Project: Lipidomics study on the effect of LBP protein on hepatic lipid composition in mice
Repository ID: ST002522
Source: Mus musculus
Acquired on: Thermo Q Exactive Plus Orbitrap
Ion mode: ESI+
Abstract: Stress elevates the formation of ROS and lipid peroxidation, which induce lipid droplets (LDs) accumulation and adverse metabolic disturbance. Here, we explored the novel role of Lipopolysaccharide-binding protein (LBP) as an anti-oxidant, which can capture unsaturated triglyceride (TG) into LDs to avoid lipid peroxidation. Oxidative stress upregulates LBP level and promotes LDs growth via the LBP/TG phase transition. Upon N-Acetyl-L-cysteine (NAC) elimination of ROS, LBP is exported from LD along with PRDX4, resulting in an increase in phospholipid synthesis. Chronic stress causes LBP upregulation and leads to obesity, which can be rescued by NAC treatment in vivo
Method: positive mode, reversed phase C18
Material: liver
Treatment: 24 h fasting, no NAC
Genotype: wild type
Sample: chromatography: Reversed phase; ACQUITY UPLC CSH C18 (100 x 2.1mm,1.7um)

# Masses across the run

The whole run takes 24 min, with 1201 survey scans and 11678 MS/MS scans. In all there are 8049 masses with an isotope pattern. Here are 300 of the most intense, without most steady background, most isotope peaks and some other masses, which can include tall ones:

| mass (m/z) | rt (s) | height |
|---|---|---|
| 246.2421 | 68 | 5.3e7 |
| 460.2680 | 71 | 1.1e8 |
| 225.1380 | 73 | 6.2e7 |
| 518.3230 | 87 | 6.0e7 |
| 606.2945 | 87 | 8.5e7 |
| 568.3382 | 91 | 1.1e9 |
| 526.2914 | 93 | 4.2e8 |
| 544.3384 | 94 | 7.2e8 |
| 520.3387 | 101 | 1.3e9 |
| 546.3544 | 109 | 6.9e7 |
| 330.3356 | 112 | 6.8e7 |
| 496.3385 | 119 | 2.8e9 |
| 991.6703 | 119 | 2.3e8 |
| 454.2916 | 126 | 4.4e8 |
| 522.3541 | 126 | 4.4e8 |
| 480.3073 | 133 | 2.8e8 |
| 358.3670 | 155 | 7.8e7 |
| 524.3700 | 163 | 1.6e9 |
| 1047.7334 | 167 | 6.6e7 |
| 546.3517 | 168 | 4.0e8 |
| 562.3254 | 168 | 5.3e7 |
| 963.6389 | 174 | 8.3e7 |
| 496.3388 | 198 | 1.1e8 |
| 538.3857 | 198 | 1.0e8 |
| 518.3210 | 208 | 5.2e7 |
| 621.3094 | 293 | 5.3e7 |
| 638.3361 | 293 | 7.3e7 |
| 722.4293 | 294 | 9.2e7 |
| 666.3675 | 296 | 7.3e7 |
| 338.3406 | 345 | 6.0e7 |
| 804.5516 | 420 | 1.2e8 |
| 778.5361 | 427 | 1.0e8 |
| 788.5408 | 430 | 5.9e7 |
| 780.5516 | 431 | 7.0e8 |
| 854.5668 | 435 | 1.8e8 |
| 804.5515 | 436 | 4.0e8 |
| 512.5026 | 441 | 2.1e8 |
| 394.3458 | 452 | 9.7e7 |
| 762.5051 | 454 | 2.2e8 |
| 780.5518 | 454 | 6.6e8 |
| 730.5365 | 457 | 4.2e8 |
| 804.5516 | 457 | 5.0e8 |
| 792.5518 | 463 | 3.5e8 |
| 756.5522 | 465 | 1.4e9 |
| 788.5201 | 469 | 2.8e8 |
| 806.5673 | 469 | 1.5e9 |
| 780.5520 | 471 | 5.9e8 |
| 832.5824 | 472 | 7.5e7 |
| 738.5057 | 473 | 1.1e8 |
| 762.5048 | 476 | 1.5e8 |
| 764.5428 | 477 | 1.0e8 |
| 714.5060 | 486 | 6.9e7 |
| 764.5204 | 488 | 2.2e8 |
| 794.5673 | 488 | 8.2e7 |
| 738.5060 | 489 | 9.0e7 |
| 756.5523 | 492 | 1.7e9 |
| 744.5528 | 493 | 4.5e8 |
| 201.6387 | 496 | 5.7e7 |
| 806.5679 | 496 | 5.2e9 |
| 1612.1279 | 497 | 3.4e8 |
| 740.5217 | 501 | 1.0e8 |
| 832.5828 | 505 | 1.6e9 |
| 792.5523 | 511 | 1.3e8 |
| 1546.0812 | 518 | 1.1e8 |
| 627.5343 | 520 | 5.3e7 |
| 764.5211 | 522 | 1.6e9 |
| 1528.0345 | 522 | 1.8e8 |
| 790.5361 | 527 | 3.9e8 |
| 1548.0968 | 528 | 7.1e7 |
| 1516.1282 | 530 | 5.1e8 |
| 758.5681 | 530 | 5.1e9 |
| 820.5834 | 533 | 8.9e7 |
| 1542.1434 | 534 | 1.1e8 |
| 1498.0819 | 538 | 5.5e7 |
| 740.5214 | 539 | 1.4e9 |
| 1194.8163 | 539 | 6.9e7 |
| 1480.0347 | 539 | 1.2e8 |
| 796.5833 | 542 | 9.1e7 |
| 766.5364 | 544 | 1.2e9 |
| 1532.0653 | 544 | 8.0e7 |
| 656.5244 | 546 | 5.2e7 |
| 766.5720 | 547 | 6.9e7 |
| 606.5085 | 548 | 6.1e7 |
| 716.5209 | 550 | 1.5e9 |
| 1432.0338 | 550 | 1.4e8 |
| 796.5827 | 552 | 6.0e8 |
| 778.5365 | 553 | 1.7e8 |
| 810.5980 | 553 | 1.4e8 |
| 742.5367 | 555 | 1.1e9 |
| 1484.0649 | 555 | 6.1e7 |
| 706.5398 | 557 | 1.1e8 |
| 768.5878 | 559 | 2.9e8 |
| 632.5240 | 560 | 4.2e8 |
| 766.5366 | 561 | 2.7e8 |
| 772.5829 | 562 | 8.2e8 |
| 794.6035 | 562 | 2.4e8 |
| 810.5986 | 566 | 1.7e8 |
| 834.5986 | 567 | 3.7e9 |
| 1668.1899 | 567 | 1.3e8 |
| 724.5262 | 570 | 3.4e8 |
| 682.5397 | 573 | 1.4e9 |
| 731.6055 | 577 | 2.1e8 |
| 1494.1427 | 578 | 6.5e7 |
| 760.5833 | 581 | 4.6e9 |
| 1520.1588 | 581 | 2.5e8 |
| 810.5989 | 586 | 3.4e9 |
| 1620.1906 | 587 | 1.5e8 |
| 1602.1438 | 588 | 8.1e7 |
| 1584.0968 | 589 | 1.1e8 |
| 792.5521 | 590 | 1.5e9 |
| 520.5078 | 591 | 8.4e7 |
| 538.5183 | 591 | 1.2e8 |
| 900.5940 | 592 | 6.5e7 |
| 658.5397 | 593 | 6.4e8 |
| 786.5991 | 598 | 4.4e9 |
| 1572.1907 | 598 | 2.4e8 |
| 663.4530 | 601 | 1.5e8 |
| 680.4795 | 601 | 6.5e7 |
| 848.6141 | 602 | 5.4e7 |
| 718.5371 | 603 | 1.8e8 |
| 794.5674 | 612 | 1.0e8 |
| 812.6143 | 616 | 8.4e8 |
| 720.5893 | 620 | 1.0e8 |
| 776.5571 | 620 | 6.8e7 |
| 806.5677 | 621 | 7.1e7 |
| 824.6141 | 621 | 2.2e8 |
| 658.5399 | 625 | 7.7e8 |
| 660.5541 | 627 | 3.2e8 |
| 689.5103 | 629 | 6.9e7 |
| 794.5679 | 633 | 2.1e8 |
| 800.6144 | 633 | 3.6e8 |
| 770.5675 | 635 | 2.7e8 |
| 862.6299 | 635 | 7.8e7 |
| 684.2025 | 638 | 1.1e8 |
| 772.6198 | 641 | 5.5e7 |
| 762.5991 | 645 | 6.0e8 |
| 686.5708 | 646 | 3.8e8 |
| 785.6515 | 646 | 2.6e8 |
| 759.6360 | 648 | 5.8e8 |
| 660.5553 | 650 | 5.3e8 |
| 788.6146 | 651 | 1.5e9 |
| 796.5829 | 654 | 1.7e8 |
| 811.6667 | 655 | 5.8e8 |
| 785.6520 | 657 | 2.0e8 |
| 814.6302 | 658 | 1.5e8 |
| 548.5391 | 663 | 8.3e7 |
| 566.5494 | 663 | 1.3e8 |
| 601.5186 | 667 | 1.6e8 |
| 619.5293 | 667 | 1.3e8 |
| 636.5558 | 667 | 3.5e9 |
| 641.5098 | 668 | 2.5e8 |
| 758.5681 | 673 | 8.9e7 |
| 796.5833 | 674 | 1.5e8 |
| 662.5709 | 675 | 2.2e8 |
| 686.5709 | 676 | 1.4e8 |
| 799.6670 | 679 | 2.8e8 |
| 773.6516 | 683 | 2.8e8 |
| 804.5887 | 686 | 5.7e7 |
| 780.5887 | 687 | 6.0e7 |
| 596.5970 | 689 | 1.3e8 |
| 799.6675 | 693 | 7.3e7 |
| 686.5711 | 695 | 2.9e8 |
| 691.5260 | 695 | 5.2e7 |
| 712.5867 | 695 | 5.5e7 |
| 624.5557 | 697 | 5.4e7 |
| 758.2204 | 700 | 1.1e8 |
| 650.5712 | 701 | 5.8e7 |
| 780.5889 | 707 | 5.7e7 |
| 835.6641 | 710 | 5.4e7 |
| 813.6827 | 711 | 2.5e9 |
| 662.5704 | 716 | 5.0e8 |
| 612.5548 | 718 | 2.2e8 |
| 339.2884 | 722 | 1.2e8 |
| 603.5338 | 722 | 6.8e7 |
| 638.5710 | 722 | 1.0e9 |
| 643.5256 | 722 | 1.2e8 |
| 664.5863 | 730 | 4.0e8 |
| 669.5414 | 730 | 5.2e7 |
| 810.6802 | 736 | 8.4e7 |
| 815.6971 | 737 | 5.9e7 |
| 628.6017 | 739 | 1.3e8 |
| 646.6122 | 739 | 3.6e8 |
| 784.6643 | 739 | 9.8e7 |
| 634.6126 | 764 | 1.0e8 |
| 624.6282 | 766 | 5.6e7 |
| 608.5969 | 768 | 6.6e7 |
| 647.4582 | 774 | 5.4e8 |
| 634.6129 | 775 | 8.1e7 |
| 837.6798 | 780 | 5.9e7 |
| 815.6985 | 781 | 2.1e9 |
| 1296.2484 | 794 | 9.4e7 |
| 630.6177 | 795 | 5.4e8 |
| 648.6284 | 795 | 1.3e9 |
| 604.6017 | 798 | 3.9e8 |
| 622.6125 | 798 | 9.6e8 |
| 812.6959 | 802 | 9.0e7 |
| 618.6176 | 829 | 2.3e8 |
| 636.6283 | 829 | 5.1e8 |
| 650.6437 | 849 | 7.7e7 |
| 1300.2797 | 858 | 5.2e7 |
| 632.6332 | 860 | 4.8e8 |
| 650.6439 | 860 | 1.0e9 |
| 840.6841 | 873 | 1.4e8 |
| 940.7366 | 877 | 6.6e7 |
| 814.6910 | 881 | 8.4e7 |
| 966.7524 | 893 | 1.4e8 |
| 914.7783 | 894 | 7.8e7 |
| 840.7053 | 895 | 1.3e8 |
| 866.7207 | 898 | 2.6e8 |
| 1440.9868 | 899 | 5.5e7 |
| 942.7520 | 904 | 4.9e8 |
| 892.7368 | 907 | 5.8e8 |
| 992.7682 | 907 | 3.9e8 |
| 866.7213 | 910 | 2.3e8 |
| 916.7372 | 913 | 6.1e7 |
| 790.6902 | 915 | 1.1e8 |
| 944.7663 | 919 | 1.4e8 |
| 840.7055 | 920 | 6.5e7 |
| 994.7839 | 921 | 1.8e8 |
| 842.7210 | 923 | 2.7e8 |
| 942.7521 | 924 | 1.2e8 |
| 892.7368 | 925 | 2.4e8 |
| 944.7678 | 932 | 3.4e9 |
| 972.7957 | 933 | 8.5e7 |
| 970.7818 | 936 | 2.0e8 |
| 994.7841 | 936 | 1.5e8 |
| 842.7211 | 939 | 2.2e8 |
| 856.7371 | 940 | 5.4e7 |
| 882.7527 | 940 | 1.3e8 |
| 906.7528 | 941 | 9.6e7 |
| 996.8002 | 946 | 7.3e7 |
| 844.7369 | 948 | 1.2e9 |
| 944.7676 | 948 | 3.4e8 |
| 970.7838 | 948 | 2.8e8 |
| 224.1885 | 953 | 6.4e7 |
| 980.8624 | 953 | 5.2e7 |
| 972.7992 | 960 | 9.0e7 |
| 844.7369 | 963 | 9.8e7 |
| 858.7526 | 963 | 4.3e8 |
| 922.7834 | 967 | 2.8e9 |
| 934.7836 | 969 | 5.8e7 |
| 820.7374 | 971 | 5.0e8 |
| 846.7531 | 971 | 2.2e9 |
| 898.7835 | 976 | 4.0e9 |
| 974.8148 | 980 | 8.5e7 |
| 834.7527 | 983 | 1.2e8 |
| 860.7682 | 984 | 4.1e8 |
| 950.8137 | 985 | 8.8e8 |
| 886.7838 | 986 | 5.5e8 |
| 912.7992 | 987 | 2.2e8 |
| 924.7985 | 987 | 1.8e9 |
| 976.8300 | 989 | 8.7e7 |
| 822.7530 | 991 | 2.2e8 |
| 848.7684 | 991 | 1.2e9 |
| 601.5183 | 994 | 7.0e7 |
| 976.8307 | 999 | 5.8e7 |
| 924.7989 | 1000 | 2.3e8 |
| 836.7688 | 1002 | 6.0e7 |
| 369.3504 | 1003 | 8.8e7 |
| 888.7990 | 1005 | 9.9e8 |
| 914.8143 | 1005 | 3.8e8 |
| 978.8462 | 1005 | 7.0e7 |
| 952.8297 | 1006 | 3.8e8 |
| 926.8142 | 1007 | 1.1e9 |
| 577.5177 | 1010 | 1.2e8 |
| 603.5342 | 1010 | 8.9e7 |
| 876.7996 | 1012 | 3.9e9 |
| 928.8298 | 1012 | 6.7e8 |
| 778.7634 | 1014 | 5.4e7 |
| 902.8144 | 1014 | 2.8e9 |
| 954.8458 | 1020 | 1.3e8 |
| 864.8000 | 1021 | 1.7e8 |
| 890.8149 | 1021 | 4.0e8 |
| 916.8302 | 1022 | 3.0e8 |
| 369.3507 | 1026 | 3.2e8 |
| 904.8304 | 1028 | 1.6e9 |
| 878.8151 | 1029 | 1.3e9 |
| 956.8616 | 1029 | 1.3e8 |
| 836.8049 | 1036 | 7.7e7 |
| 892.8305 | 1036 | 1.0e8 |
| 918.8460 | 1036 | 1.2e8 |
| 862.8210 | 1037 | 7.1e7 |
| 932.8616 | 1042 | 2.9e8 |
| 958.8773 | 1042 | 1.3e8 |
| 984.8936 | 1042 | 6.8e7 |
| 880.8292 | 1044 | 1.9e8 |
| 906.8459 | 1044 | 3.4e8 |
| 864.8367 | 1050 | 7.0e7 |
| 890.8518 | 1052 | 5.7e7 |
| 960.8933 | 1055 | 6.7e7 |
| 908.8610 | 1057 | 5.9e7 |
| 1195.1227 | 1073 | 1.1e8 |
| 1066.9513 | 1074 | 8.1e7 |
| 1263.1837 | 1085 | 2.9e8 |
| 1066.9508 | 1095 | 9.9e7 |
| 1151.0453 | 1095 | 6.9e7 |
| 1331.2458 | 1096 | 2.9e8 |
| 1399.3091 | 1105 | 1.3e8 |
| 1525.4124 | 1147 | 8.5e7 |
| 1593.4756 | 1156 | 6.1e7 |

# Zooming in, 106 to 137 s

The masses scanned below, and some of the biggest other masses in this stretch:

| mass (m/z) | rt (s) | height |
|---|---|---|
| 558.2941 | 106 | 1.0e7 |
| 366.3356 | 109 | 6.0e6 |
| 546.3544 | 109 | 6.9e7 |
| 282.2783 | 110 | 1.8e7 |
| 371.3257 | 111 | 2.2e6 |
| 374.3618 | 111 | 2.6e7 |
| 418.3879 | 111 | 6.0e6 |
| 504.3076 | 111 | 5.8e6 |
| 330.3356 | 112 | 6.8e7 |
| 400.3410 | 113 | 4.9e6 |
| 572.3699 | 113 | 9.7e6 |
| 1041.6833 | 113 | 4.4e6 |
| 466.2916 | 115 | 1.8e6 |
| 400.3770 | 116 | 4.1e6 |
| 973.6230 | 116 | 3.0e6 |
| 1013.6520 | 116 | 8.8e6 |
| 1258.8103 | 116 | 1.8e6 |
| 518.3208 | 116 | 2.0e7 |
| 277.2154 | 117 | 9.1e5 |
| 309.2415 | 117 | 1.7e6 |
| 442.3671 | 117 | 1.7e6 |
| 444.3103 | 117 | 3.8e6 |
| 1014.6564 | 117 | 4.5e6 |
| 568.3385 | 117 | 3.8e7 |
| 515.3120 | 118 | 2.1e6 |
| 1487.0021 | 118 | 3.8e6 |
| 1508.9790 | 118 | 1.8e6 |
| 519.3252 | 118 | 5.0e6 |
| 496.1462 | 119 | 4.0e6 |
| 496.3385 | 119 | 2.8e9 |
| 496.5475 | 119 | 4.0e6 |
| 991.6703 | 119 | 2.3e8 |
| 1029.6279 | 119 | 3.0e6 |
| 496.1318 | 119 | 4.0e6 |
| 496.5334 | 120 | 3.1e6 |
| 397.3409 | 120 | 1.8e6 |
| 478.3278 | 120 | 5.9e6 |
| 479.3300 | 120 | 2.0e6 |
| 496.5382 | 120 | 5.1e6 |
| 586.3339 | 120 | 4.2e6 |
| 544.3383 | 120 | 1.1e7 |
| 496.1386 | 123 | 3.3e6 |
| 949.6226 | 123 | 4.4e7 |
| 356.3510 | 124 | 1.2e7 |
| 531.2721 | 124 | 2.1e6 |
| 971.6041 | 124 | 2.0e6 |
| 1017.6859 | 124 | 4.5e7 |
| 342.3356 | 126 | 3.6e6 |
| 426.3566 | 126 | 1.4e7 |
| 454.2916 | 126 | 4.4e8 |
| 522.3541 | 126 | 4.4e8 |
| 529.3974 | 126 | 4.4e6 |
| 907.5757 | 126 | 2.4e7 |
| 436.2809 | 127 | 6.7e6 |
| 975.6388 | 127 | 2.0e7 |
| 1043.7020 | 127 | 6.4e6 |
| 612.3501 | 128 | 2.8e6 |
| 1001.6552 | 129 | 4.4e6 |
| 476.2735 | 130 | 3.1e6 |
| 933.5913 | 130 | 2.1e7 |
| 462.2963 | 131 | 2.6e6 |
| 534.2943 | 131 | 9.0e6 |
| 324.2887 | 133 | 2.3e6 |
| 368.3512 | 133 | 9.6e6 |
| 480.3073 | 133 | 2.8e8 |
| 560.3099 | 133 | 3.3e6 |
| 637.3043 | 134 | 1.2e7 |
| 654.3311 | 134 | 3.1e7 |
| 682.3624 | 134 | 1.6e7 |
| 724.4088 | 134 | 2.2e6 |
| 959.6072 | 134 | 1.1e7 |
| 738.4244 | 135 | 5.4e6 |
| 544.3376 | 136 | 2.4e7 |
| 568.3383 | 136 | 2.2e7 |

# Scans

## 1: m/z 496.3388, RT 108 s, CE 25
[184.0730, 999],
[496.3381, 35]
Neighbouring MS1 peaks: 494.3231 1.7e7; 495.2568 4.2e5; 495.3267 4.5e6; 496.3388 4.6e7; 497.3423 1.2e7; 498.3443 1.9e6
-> The ion is C24H51NO7P+.
Assigned peaks: 184.0730 C5H15NO4P+; 496.3381 precursor

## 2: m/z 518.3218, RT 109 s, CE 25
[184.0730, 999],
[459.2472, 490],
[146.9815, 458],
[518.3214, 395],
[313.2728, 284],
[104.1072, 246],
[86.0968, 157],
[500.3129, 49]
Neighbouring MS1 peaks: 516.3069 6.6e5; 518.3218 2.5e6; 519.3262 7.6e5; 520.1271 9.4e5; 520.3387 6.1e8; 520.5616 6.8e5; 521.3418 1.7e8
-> The ion is C24H50NNaO7P+.
Assigned peaks: 86.0968 C5H12N+; 104.1072 C5H14NO+; 146.9815 C2H5NaO4P+; 313.2728 C19H37O3+; 459.2472 C21H41NaO7P+; 500.3129 C24H48NNaO6P+; 518.3214 precursor

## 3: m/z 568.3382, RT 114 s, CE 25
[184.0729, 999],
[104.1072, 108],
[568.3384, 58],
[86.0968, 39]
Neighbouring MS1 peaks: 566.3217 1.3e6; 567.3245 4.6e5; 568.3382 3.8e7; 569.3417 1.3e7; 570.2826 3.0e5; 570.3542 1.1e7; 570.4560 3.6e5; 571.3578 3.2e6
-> lysophosphatidylcholine; LPC 22:6; C30H50NO7P; [M+H]+.
Assigned peaks: 104.1072 C5H14NO+; 184.0729 C5H15NO4P+; 568.3384 precursor

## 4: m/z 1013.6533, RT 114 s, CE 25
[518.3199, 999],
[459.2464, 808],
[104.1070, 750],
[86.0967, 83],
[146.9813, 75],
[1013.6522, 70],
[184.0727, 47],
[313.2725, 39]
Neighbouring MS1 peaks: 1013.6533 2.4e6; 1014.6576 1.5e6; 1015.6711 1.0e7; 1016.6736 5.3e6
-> Elutes with scan 1, and together they fit one molecule, C24H50NO7P, as [M+H]+ there and [2M+Na]+ here. So this ion is probably C48H100N2NaO14P2+.
Assigned peaks: 86.0967 C5H12N+; 104.1070 C5H14NO+; 1013.6522 precursor

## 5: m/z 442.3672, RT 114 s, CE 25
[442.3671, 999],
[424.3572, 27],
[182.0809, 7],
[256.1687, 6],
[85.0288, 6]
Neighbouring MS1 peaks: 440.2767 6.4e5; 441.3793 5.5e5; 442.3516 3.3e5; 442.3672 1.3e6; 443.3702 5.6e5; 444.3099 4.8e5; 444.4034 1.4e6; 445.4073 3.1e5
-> Best ion formula, uncertain: C29H48NO2+.
Ranked candidates for C29H47NO2 [M+H]+: CCN1CCCC(CC(C)C2CCC3C4CC=C5CC(O)CCC5(C)C4CCC23C)C1=O, p=0.23; CC(CC1CCCCN(C)C1=O)C1CCC2C3CC=C4CC(O)CCC4(C)C3CCC12C, p=0.09; CCCCCC(O)(CCCCC)C1CC2(C)C3Cc4ccc(OC)cc4C2(C)CC1N3C, p=0.03; other, p=0.65
Assigned peaks: 85.0288 C4H5O2+; 424.3572 C29H46NO+; 442.3671 precursor

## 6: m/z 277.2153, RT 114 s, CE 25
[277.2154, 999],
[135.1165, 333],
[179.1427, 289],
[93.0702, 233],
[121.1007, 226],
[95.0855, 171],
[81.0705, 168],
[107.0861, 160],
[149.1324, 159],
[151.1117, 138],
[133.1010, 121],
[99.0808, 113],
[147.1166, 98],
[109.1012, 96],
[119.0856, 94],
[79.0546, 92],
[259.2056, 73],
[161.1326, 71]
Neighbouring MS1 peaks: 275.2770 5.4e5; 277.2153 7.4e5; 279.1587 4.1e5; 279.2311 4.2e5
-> The ion is C18H29O2+.
Assigned peaks: 79.0546 C6H7+; 81.0705 C6H9+; 93.0702 C7H9+; 95.0855 C7H11+; 99.0808 C6H11O+; 107.0861 C8H11+; 109.1012 C8H13+; 119.0856 C9H11+; 121.1007 C9H13+; 133.1010 C10H13+; 135.1165 C10H15+; 147.1166 C11H15+; 149.1324 C11H17+; 151.1117 C10H15O+; 161.1326 C12H17+; 179.1427 C12H19O+; 259.2056 C18H27O+; 277.2154 precursor

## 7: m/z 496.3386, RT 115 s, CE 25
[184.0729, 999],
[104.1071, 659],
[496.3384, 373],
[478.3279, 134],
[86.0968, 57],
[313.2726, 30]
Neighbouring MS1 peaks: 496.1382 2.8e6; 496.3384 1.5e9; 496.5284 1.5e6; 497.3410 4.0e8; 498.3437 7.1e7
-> Fragments are those of a lysophosphatidylcholine. Mass fits LPC 16:0, C24H50NO7P, as [M+H]+.
Assigned peaks: 86.0968 C5H12N+; 104.1071 C5H14NO+; 184.0729 C5H15NO4P+; 478.3279 C24H49NO6P+; 496.3384 precursor

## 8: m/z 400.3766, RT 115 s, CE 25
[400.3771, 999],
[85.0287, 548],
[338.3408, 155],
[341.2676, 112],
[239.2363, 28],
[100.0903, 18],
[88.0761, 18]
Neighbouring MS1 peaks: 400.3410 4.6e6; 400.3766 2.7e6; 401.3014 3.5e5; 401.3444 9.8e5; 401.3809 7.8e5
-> The ion is C24H50NO3+.
Ranked candidates for C24H49NO3 [M+H]+: CCCCCCCCC=CCCCCCCCCN(CCO)CCOCCO, p=0.20; N,N-bis(2-hydroxyethyl)icosanamide, CCCCCCCCCCCCCCCCCCCC(=O)N(CCO)CCO, p=0.05; other, p=0.75
Assigned peaks: 85.0287 C4H5O2+; 239.2363 C16H31O+; 338.3408 C22H44NO+; 400.3771 precursor

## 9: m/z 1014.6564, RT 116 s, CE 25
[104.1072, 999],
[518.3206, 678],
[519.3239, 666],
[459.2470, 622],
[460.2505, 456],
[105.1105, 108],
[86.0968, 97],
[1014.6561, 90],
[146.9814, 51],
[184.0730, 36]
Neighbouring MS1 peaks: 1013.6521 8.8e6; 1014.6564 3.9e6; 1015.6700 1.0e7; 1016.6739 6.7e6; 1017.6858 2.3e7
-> The ion is C48H100N2NaO14P2+. The selected precursor is its M+1 isotope peak.

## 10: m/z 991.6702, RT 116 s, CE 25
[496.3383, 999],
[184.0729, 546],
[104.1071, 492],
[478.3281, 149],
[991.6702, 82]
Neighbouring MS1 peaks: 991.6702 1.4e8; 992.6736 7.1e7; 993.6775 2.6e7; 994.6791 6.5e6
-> Comes out with scan 7, and together they fit one molecule, C24H50NO7P, as [M+H]+ there and [2M+H]+ here. So this ion is probably C48H101N2O14P2+.
Assigned peaks: 104.1071 C5H14NO+; 184.0729 C5H15NO4P+; 478.3281 C24H49NO6P+; 991.6702 precursor

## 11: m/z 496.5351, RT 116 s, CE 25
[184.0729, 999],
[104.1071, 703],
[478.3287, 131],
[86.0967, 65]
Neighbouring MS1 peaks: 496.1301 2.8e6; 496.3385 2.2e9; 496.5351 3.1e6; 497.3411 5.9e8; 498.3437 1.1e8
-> Low-mass fragments fit 104.1071 C5H14NO+, 86.0967 C5H12N+. Often a marker: 104.1071 (choline); isomers are possible. No formula scored well. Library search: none. The spectrum may be mixed.

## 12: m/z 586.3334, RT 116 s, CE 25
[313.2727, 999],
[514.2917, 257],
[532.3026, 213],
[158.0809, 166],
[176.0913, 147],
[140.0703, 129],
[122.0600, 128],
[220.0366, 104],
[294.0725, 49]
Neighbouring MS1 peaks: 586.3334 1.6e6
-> Ion C26H53NO11P+, likely [M+H]+ of C26H52NO11P; structure open.
Assigned peaks: 122.0600 C7H8NO+; 140.0703 C7H10NO2+; 158.0809 C7H12NO3+; 176.0913 C7H14NO4+; 220.0366 C7H11NO5P+; 532.3026 C26H47NO8P+

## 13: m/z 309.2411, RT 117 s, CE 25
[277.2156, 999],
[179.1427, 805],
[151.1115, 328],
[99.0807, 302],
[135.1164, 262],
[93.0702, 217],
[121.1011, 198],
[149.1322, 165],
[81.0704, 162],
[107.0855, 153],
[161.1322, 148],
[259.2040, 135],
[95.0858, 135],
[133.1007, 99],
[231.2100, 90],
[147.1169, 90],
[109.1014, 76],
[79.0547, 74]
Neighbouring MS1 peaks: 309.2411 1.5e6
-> Likely the lipid FA 18:3;O methyl ester (C19H32O3, [M+H]+).
Assigned peaks: 79.0547 C6H7+; 81.0704 C6H9+; 93.0702 C7H9+; 95.0858 C7H11+; 99.0807 C6H11O+; 107.0855 C8H11+; 109.1014 C8H13+; 121.1011 C9H13+; 133.1007 C10H13+; 135.1164 C10H15+; 147.1169 C11H15+; 149.1322 C11H17+; 151.1115 C10H15O+; 161.1322 C12H17+; 179.1427 C12H19O+; 277.2156 C18H29O2+

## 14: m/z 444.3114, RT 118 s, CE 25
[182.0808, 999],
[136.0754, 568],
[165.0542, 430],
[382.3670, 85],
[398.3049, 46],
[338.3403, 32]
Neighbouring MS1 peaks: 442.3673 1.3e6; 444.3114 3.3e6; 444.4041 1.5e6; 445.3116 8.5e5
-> A weak lead: FA 18:2 amide of tyrosine, C27H41NO4, [M+H]+.
Assigned peaks: 136.0754 C8H10NO+; 165.0542 C9H9O3+; 182.0808 C9H12NO3+; 398.3049 C26H40NO2+

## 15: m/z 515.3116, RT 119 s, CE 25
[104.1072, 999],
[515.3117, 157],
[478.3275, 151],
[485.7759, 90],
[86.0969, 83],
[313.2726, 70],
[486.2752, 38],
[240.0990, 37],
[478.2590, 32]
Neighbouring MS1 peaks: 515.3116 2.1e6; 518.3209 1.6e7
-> Low-mass fragments fit 104.1072 C5H14NO+, 86.0969 C5H12N+. Often a marker: 104.1072 (choline); isomers are possible. No formula scored well. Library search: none.

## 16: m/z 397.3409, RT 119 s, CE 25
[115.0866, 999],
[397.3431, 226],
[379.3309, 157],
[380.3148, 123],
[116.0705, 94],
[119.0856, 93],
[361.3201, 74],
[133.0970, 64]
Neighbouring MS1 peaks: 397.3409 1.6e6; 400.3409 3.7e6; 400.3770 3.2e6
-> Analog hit: Ornithine-C19:0 | CCCCCCCCCCCCCCCCCCC(=O)NC(CCCN)C(=O)O | [M+H]+ | delta -16.0313 | -CH4. So [M+H]+ of C23H44N2O3. The scaffold is a hypothesis.
Assigned peaks: 115.0866 C5H11N2O+; 116.0705 C5H10NO2+; 133.0970 C5H13N2O2+; 379.3309 C23H43N2O2+; 380.3148 C23H42NO3+; 397.3431 precursor

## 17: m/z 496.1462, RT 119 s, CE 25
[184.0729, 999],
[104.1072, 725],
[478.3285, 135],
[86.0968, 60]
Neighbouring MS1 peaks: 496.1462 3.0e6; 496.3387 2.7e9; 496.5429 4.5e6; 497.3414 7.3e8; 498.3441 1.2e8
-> Low-mass fragments fit 104.1072 C5H14NO+, 86.0968 C5H12N+. Often a marker: 104.1072 (choline); isomers are possible. Ranked ion formulas (unconfirmed): C26H23N3NaO6+, score 0.13. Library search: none. The spectrum may be mixed.

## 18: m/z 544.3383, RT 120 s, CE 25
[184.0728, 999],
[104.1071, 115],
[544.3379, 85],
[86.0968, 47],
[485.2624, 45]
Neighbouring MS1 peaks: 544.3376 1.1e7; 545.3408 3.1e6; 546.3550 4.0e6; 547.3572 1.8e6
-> The ion is C26H52NNaO7P+. This ion alone may not settle the call.
Assigned peaks: 86.0968 C5H12N+; 104.1071 C5H14NO+; 544.3379 precursor

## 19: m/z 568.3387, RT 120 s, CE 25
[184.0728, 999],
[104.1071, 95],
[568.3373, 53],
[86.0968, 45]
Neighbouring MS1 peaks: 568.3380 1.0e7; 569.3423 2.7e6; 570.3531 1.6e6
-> [M+H]+ of LPC 22:6, C30H50NO7P (rule-based lipid annotation).
Assigned peaks: 86.0968 C5H12N+; 104.1071 C5H14NO+; 184.0728 C5H15NO4P+; 568.3373 precursor

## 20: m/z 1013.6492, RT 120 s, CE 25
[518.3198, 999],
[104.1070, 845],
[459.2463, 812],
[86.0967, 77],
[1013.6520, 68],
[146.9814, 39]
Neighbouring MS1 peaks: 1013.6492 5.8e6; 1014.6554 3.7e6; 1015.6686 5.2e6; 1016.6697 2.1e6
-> Comes out with scan 7, and the two masses fit one molecule, C24H50NO7P, as [M+H]+ there and [2M+Na]+ here. So this ion is probably C48H100N2NaO14P2+.
Assigned peaks: 86.0967 C5H12N+; 104.1070 C5H14NO+; 1013.6520 precursor

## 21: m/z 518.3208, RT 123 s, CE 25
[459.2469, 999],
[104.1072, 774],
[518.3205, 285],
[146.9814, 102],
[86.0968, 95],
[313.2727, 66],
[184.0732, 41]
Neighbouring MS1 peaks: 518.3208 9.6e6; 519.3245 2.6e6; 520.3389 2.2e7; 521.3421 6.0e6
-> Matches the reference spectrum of LPC 16:0: C24H50NO7P, ion [M+Na]+.
Assigned peaks: 86.0968 C5H12N+; 104.1072 C5H14NO+; 146.9814 C2H5NaO4P+; 459.2469 C21H41NaO7P+; 518.3205 precursor

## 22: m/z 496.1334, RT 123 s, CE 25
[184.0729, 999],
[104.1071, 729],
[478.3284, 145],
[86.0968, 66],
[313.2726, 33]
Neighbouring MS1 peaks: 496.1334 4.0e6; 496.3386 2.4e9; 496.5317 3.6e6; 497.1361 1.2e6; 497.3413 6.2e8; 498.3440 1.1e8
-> Low-mass fragments fit 104.1071 C5H14NO+, 86.0968 C5H12N+. Often a marker: 104.1071 (choline); isomers are possible. Ranked ion formulas (unconfirmed): C22H27NO10P+, score 0.11. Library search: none. The spectrum may be mixed.

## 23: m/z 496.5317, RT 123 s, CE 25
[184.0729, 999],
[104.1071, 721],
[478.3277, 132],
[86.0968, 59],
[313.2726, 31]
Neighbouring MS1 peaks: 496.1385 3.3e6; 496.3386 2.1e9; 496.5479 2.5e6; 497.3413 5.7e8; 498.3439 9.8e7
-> Low-mass fragments fit 104.1071 C5H14NO+, 86.0968 C5H12N+. Often a marker: 104.1071 (choline); isomers are possible. No formula scored well. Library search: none.

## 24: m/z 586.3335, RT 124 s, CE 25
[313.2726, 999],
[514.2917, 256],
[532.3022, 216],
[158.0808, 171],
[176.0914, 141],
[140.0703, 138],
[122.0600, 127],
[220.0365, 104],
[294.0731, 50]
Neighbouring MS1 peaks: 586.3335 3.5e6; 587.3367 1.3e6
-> Ion C26H53NO11P+, likely [M+H]+ of C26H52NO11P; structure open.
Assigned peaks: 122.0600 C7H8NO+; 140.0703 C7H10NO2+; 158.0808 C7H12NO3+; 176.0914 C7H14NO4+; 220.0365 C7H11NO5P+; 294.0731 C10H17NO7P+

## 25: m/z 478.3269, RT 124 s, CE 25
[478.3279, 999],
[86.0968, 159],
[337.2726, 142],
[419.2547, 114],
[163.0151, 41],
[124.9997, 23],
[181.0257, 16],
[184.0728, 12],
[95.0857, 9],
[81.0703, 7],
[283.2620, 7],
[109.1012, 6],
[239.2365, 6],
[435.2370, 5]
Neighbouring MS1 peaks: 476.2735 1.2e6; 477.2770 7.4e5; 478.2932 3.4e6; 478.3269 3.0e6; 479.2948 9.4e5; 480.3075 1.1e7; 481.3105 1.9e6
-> Comes out with scan 7, whose fragments include this mass, so it may be a piece broken off in the ion source. Without that clue: The ion is C24H49NO6P+. The spectrum may be mixed.
Assigned peaks: 81.0703 C6H9+; 86.0968 C5H12N+; 95.0857 C7H11+; 124.9997 C2H6O4P+; 163.0151 C5H8O4P+; 181.0257 C5H10O5P+; 184.0728 C5H15NO4P+; 419.2547 C21H40O6P+; 478.3279 precursor

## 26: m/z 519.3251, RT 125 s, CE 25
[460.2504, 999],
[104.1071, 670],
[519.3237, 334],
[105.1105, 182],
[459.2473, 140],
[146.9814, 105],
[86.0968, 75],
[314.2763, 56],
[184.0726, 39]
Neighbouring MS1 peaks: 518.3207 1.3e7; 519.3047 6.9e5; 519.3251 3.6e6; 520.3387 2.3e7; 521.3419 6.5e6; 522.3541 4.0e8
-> Low-mass fragments fit 104.1071 C5H14NO+, 86.0968 C5H12N+. Often a marker: 104.1071 (choline); isomers are possible. No formula scored well. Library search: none.

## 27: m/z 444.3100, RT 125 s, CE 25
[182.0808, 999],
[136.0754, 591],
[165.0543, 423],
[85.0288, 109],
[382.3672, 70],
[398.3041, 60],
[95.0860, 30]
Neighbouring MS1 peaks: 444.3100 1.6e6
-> A weak lead: FA 18:2 amide of tyrosine, C27H41NO4, [M+H]+.
Assigned peaks: 85.0288 C4H5O2+; 136.0754 C8H10NO+; 165.0543 C9H9O3+; 182.0808 C9H12NO3+

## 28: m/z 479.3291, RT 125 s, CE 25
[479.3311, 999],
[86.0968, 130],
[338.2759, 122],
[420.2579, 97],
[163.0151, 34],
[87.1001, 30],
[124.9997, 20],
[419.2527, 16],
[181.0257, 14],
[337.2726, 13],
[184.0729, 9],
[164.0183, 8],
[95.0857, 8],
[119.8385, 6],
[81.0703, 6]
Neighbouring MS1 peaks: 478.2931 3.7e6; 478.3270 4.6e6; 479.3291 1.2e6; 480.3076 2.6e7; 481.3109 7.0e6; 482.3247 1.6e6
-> Best ion formula, uncertain: C24H49NO6P+. The selected precursor is its M+1 isotope peak.

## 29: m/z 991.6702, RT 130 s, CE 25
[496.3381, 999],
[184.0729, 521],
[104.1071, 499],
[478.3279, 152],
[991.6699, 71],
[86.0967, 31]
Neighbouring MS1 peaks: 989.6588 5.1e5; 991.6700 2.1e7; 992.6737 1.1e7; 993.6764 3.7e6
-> This mass peaks at the same time as that of scan 7, and together they fit one molecule, C24H50NO7P, as [M+H]+ there and [2M+H]+ here. So this ion is probably C48H101N2O14P2+.
Assigned peaks: 104.1071 C5H14NO+; 184.0729 C5H15NO4P+; 478.3279 C24H49NO6P+; 991.6699 precursor

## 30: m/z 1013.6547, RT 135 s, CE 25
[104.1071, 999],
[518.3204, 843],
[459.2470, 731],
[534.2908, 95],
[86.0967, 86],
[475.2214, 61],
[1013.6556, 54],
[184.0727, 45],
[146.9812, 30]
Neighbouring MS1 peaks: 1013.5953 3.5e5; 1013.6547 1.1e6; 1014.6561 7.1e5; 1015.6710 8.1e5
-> This mass peaks at the same time as that of scan 7, and the two masses fit one molecule, C24H50NO7P, as [M+H]+ there and [2M+Na]+ here. That would make the ion C48H100N2NaO14P2+.
Assigned peaks: 86.0967 C5H12N+; 104.1071 C5H14NO+; 1013.6556 precursor

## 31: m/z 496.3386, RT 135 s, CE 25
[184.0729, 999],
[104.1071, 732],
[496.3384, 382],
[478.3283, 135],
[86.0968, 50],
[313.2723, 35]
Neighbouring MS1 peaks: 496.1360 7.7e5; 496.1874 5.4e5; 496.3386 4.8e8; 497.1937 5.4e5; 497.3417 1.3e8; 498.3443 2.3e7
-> Level 3: LPC 16:0 | C24H50NO7P | [M+H]+.
Assigned peaks: 86.0968 C5H12N+; 104.1071 C5H14NO+; 184.0729 C5H15NO4P+; 478.3283 C24H49NO6P+; 496.3384 precursor

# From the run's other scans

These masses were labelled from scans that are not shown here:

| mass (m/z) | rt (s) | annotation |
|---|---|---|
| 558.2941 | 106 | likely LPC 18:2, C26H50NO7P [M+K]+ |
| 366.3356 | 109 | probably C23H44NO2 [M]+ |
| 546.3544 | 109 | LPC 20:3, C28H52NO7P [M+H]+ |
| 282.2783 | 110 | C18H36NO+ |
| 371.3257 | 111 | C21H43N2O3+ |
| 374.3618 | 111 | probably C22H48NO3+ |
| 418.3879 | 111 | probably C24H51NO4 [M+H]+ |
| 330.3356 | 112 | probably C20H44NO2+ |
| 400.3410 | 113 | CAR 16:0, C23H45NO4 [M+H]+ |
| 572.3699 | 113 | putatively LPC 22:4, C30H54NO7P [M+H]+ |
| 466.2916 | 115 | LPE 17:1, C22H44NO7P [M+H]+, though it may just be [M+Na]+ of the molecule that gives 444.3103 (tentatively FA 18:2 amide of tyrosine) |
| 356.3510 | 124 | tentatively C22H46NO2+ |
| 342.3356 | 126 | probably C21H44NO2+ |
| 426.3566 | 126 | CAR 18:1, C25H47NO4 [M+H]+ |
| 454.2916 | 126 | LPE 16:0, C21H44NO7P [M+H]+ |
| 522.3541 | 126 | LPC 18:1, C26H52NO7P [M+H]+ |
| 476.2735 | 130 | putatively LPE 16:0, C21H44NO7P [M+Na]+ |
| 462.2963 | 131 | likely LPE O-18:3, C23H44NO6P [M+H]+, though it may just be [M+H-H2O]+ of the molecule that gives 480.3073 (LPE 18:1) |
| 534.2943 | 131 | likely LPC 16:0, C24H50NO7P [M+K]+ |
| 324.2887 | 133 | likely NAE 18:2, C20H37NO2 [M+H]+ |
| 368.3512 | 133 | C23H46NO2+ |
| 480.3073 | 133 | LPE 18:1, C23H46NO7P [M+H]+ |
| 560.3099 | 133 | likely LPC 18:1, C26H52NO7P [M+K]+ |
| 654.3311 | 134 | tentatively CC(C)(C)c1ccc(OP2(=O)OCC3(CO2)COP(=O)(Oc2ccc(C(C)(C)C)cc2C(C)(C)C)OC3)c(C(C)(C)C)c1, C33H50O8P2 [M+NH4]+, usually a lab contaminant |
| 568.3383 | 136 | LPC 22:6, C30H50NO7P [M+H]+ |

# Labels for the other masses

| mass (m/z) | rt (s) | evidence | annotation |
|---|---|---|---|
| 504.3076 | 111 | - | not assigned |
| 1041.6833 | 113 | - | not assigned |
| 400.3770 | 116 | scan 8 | C24H50NO3+ |
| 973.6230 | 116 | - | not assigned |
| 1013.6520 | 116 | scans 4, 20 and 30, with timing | probably [2M+Na]+ of the molecule that gives 496.3385 (LPC 16:0) |
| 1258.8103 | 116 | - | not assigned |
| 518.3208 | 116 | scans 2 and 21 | putatively LPC 16:0, C24H50NO7P [M+Na]+ |
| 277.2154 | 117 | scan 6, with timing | C18H29O2+, probably an in-source fragment of the molecule that gives 309.2415 (likely FA 18:3;O methyl ester) |
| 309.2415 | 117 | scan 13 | likely FA 18:3;O methyl ester, C19H32O3 [M+H]+ |
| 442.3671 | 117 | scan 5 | tentatively C29H48NO2+ |
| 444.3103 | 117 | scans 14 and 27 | tentatively FA 18:2 amide of tyrosine, C27H41NO4 [M+H]+ |
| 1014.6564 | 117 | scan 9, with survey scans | probably an isotope peak of 1013.6520 |
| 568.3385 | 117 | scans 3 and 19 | LPC 22:6, C30H50NO7P [M+H]+ |
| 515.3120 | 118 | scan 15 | not assigned |
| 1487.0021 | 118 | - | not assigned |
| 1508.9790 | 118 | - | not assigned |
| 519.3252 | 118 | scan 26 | not assigned |
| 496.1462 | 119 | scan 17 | not assigned |
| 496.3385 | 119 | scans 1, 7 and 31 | LPC 16:0, C24H50NO7P [M+H]+ |
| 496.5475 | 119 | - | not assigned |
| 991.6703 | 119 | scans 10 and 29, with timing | probably [2M+H]+ of the molecule that gives 496.3385 (LPC 16:0) |
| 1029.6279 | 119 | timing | probably [2M+K]+ of the molecule that gives 496.3385 (LPC 16:0) |
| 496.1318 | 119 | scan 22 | not assigned |
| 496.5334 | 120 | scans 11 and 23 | not assigned |
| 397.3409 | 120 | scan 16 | probably C23H44N2O3 [M+H]+ |
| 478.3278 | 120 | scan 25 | C24H49NO6P+ (the spectrum may be mixed) |
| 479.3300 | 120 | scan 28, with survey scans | probably an isotope peak of 478.3278 |
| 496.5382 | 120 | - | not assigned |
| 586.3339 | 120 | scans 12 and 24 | probably C26H52NO11P [M+H]+ |
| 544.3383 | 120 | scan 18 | probably C26H52NNaO7P+ |
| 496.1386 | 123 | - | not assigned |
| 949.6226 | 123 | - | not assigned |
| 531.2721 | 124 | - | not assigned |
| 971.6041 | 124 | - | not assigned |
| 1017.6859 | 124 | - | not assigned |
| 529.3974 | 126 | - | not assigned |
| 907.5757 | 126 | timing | probably [2M+H]+ of the molecule that gives 454.2916 (LPE 16:0) |
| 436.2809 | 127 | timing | probably [M+H-H2O]+ of the molecule that gives 454.2916 (LPE 16:0) |
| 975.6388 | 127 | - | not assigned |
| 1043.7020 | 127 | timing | probably [2M+H]+ of the molecule that gives 522.3541 (LPC 18:1) |
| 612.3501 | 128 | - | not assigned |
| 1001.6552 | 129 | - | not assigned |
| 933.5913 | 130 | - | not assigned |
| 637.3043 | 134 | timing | probably [M+H]+ of the molecule that gives 654.3311 (C33H50O8P2), usually a lab contaminant |
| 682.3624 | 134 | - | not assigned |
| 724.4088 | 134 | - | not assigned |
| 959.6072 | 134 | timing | probably [2M+H]+ of the molecule that gives 480.3073 (LPE 18:1) |
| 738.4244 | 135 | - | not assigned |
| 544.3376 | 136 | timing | probably [M+Na]+ of the molecule that gives 560.3099 (likely LPC 18:1) |

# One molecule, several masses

- At 117 s, 2 masses probably come from one molecule, likely FA 18:3;O methyl ester (C19H32O3): 309.2415 [M+H]+ and 277.2154 fragment.
- At 119 s, 4 masses probably come from one molecule, LPC 16:0 (C24H50NO7P): 496.3385 [M+H]+, 991.6703 [2M+H]+, 1013.6520 [2M+Na]+ and 1029.6279 [2M+K]+.
- At 126 s, 3 masses probably come from one molecule, LPE 16:0 (C21H44NO7P): 454.2916 [M+H]+, 436.2809 [M+H-H2O]+ and 907.5757 [2M+H]+.
- At 126 s, 2 masses probably come from one molecule, LPC 18:1 (C26H52NO7P): 522.3541 [M+H]+ and 1043.7020 [2M+H]+.
- At 133 s, 2 masses probably come from one molecule, LPE 18:1 (C23H46NO7P): 480.3073 [M+H]+ and 959.6072 [2M+H]+.
- At 133 s, 2 masses probably come from one molecule, likely LPC 18:1 (C26H52NO7P): 560.3099 [M+K]+ and 544.3376 [M+Na]+.
- At 134 s, 2 masses probably come from one molecule, tentatively CC(C)(C)c1ccc(OP2(=O)OCC3(CO2)COP(=O)(Oc2ccc(C(C)(C)C)cc2C(C)(C)C)OC3)c(C(C)(C)C)c1 (C33H50O8P2), usually a lab contaminant: 654.3311 [M+NH4]+ and 637.3043 [M+H]+.